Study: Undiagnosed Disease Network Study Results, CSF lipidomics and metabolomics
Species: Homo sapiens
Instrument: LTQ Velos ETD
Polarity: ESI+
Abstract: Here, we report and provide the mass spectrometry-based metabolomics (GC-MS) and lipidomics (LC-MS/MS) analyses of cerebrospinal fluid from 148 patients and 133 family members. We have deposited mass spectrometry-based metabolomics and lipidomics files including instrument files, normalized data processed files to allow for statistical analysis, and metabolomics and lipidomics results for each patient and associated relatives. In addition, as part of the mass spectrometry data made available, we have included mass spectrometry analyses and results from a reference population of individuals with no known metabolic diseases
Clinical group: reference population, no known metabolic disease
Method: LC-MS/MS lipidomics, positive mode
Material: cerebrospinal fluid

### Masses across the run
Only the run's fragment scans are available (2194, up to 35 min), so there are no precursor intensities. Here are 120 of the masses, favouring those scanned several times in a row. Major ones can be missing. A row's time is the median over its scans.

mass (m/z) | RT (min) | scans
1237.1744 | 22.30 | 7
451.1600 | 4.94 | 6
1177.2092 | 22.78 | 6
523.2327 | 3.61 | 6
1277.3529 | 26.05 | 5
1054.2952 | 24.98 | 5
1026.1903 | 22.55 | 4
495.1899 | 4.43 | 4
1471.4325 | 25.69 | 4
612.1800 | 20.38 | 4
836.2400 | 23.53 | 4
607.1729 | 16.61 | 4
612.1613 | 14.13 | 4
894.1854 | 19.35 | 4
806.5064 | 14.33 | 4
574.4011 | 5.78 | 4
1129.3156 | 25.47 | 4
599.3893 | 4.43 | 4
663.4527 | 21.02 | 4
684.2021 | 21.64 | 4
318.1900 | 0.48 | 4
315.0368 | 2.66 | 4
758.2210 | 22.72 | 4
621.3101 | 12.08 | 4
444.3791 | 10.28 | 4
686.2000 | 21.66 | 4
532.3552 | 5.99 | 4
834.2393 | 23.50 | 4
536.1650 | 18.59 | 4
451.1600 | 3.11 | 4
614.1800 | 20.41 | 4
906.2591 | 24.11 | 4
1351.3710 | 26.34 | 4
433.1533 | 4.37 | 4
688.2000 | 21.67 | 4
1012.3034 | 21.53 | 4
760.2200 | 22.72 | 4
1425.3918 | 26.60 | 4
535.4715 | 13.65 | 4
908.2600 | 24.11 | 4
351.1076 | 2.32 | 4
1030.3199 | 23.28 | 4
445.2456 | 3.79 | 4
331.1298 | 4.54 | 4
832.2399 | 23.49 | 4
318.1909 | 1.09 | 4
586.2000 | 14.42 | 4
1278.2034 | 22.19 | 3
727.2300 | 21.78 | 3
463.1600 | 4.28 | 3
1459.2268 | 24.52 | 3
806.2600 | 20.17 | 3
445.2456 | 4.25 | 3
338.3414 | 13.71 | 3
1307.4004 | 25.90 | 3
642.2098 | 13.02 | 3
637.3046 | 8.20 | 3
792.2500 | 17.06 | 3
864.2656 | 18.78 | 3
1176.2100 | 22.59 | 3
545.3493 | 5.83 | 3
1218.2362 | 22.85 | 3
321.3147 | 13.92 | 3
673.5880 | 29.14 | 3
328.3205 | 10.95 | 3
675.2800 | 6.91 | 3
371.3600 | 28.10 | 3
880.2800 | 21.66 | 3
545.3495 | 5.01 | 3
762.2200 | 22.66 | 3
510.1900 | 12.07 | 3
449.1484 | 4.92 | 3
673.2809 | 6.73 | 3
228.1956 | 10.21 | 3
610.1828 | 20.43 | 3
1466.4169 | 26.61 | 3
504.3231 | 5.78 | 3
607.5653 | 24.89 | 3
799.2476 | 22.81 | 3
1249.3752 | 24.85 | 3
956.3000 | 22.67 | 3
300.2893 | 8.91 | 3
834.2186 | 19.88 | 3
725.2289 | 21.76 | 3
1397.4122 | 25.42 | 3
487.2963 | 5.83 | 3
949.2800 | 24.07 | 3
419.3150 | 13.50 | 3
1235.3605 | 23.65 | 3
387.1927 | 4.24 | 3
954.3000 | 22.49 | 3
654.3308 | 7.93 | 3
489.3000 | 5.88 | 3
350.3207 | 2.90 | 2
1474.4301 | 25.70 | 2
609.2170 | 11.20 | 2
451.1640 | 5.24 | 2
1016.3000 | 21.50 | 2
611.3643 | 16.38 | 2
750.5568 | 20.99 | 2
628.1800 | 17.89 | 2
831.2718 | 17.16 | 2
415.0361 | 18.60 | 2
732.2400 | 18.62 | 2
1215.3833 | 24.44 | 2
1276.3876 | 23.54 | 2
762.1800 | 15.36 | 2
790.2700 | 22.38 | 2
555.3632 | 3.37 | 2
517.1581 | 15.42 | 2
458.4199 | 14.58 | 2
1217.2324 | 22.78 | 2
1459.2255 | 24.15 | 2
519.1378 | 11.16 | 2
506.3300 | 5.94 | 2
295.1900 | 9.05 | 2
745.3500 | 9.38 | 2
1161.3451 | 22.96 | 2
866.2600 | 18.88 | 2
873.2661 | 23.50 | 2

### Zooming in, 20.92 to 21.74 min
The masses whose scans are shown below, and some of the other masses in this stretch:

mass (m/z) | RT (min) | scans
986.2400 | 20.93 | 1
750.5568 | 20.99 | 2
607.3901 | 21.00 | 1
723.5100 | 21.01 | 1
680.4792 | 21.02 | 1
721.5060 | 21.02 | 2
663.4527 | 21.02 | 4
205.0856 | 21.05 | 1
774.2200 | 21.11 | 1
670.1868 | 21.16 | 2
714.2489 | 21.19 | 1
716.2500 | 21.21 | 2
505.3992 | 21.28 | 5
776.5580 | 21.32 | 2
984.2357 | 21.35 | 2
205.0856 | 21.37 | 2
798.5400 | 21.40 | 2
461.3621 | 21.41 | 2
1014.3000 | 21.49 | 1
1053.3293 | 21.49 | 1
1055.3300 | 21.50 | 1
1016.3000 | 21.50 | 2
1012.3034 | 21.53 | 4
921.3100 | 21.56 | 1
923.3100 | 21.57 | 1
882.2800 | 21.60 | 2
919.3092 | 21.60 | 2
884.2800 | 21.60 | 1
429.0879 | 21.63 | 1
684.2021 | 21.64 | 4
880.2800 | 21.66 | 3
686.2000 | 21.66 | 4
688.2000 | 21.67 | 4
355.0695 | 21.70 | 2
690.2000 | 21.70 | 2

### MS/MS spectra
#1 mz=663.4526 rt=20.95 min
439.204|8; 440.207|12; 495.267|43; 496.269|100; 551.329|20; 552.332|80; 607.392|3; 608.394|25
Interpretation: [M+H]+ of C42H63O4P, probably Tris(2,4-di-tert-butylphenyl)phosphate, CC(C)(C)c1ccc(OP(=O)(Oc2ccc(C(C)(C)C)cc2C(C)(C)C)Oc2ccc(C(C)(C)C)cc2C(C)(C)C)c(C(C)(C)C)c1.

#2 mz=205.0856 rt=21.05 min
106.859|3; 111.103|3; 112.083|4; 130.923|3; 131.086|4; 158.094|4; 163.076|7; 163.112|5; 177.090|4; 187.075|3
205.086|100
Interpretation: Ion formula probably C12H13O3+.

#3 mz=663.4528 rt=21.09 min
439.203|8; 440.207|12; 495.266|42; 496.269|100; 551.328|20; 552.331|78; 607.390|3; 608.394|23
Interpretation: [M+H]+ of C42H63O4P, probably Tris(2,4-di-tert-butylphenyl)phosphate, CC(C)(C)c1ccc(OP(=O)(Oc2ccc(C(C)(C)C)cc2C(C)(C)C)Oc2ccc(C(C)(C)C)cc2C(C)(C)C)c(C(C)(C)C)c1.

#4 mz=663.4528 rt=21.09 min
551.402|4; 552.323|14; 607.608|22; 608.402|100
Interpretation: [M+H]+ of C42H63O4P, probably Tris(2,4-di-tert-butylphenyl)phosphate, CC(C)(C)c1ccc(OP(=O)(Oc2ccc(C(C)(C)C)cc2C(C)(C)C)Oc2ccc(C(C)(C)C)cc2C(C)(C)C)c(C(C)(C)C)c1. Estimated probability 0.78. Class: Organic phosphoric acids and derivatives. This scan alone may not settle the call.
Possible structures for C42H63O4P [M+H]+ (probability): Tris(2,4-di-tert-butylphenyl)phosphate, CC(C)(C)c1ccc(OP(=O)(Oc2ccc(C(C)(C)C)cc2C(C)(C)C)Oc2ccc(C(C)(C)C)cc2C(C)(C)C)c(C(C)(C)C)c1 78% | not listed 22%

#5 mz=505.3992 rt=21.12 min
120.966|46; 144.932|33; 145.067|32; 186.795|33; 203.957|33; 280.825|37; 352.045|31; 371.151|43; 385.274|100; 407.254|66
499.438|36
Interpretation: Ion formula probably C30H53N2O4+. This scan alone may not settle the call.

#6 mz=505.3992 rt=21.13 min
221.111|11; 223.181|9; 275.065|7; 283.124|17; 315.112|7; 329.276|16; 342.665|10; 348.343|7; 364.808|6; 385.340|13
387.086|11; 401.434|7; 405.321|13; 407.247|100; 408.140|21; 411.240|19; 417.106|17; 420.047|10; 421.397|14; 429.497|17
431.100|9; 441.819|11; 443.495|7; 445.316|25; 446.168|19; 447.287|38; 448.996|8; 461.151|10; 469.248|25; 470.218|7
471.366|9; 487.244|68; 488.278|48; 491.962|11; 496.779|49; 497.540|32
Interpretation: Ion formula probably C30H53N2O4+. This scan alone may not settle the call.

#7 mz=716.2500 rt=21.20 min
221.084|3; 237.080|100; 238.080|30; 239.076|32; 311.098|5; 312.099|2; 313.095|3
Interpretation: Candidate ion formulas, none certain: C42H38NO10+, score 0.12.

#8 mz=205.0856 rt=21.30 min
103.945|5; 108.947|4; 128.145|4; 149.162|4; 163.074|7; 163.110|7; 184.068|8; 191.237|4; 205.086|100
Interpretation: Ion formula probably C12H13O3+. This scan alone may not settle the call.

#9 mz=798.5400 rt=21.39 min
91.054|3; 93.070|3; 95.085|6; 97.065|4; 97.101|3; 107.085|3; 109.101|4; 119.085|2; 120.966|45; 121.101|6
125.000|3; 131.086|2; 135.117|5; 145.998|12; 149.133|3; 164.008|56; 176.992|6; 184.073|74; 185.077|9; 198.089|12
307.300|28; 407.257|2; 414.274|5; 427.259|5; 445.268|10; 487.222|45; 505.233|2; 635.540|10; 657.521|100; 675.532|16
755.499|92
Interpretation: The ion is C45H78NNaO7P+. Estimated probability 0.92. Class: Glycerophospholipids.
Peak formulas, by exact mass: 95.085 C7H11+ | 97.065 C6H9O+ | 109.101 C8H13+ | 121.101 C9H13+ | 135.117 C10H15+ | 145.998 C2H6NNaO3P+ | 164.008 C2H8NNaO4P+ | 176.992 C3H7NaO5P+ | 487.222 C25H37NaO6P+ | 755.499 C43H73NaO7P+ (C2H5N lost)

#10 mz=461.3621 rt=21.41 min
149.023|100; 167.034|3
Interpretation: Likely formula C29H48O4 ([M+H]+, ion C29H49O4+). Estimated probability 0.98. Class: Benzene and substituted derivatives.
Peak formulas, by exact mass: 149.023 C8H5O3+
Possible structures for C29H48O4 [M+H]+ (probability): 1-O-decyl 2-O-undecyl benzene-1,2-dicarboxylate, CCCCCCCCCCCOC(=O)c1ccccc1C(=O)OCCCCCCCCCC 23% | 2-henicosoxycarbonylbenzoic acid, CCCCCCCCCCCCCCCCCCCCCOC(=O)c1ccccc1C(=O)O 11% | not listed 66%

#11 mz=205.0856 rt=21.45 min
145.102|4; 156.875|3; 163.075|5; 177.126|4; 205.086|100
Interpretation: Likely formula C12H12O3 ([M+H]+, ion C12H13O3+). Estimated probability 0.71.
Peak formulas, by exact mass: 163.075 C10H11O2+ (C2H2O lost) | 205.086 precursor
Possible structures for C12H12O3 [M+H]+ (probability): 1-(3,5-diacetylphenyl)ethanone, CC(=O)c1cc(C(C)=O)cc(C(C)=O)c1 15% | not listed 85%

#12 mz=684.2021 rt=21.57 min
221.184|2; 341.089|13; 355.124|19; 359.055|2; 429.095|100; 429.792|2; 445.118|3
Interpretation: Reads as siloxane background ion. This scan alone may not settle the call. Estimated probability 0.93.

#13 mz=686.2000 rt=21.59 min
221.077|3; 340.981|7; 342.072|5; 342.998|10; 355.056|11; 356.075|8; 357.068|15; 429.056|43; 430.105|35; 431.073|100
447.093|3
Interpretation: Reads as siloxane background ion. This scan alone may not settle the call. Estimated probability 0.93.

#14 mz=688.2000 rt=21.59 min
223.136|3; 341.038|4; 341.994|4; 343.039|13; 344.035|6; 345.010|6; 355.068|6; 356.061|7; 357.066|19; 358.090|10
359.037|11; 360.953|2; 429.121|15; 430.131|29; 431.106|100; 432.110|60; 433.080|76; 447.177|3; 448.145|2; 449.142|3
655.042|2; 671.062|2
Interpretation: Candidate ion formulas, none certain: C29H39NO16P+, score 0.09.

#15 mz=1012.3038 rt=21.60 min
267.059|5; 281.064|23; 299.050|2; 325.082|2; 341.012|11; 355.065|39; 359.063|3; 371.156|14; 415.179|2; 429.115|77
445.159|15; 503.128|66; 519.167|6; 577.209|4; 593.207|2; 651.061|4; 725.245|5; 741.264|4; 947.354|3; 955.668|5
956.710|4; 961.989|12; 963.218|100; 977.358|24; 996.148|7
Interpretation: Reads as siloxane background ion. This scan alone may not settle the call. Estimated probability 0.93.

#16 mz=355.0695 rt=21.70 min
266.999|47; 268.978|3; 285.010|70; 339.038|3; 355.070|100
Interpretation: Reads as siloxane background ion. Estimated probability 0.95.

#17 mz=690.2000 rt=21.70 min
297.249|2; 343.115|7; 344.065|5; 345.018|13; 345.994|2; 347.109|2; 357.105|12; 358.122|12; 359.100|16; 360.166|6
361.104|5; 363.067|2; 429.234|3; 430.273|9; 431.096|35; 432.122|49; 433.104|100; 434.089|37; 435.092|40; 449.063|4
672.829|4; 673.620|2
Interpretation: Candidate ion formulas, none certain: C32H36NO16+, score 0.09.

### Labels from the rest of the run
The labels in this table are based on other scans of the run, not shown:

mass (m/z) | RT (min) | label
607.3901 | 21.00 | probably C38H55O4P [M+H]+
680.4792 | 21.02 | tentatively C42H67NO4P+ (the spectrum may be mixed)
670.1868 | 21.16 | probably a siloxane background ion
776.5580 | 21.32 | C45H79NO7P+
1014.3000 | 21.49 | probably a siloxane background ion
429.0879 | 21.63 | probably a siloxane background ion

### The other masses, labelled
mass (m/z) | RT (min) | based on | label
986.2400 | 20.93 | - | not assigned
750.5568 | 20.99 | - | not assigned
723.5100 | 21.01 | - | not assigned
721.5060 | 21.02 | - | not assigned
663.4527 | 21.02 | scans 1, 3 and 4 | likely Tris(2,4-di-tert-butylphenyl)phosphate, C42H63O4P [M+H]+, usually a lab contaminant
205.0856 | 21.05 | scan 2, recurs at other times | tentatively C12H13O3+ (perhaps background, or a peak's tail)
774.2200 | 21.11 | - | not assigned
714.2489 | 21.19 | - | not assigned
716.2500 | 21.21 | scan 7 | not assigned
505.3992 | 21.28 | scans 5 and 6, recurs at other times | tentatively C30H53N2O4+ (perhaps background, or a peak's tail)
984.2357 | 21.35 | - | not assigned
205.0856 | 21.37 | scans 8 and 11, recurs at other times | probably C12H12O3 [M+H]+ (perhaps background, or a peak's tail)
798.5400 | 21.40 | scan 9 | C45H78NNaO7P+
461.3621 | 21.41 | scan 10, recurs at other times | probably C29H48O4 [M+H]+ (perhaps background, or a peak's tail)
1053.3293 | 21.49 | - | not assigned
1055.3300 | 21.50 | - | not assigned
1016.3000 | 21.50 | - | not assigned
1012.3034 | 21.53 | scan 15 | probably a siloxane background ion
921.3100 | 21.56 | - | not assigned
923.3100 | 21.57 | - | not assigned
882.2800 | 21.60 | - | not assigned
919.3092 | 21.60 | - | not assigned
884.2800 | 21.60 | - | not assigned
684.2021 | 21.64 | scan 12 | probably a siloxane background ion
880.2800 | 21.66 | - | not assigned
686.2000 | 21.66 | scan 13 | probably a siloxane background ion
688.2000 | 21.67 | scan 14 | not assigned
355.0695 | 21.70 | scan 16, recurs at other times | probably a siloxane background ion (perhaps background, or a peak's tail)
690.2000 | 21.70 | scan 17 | not assigned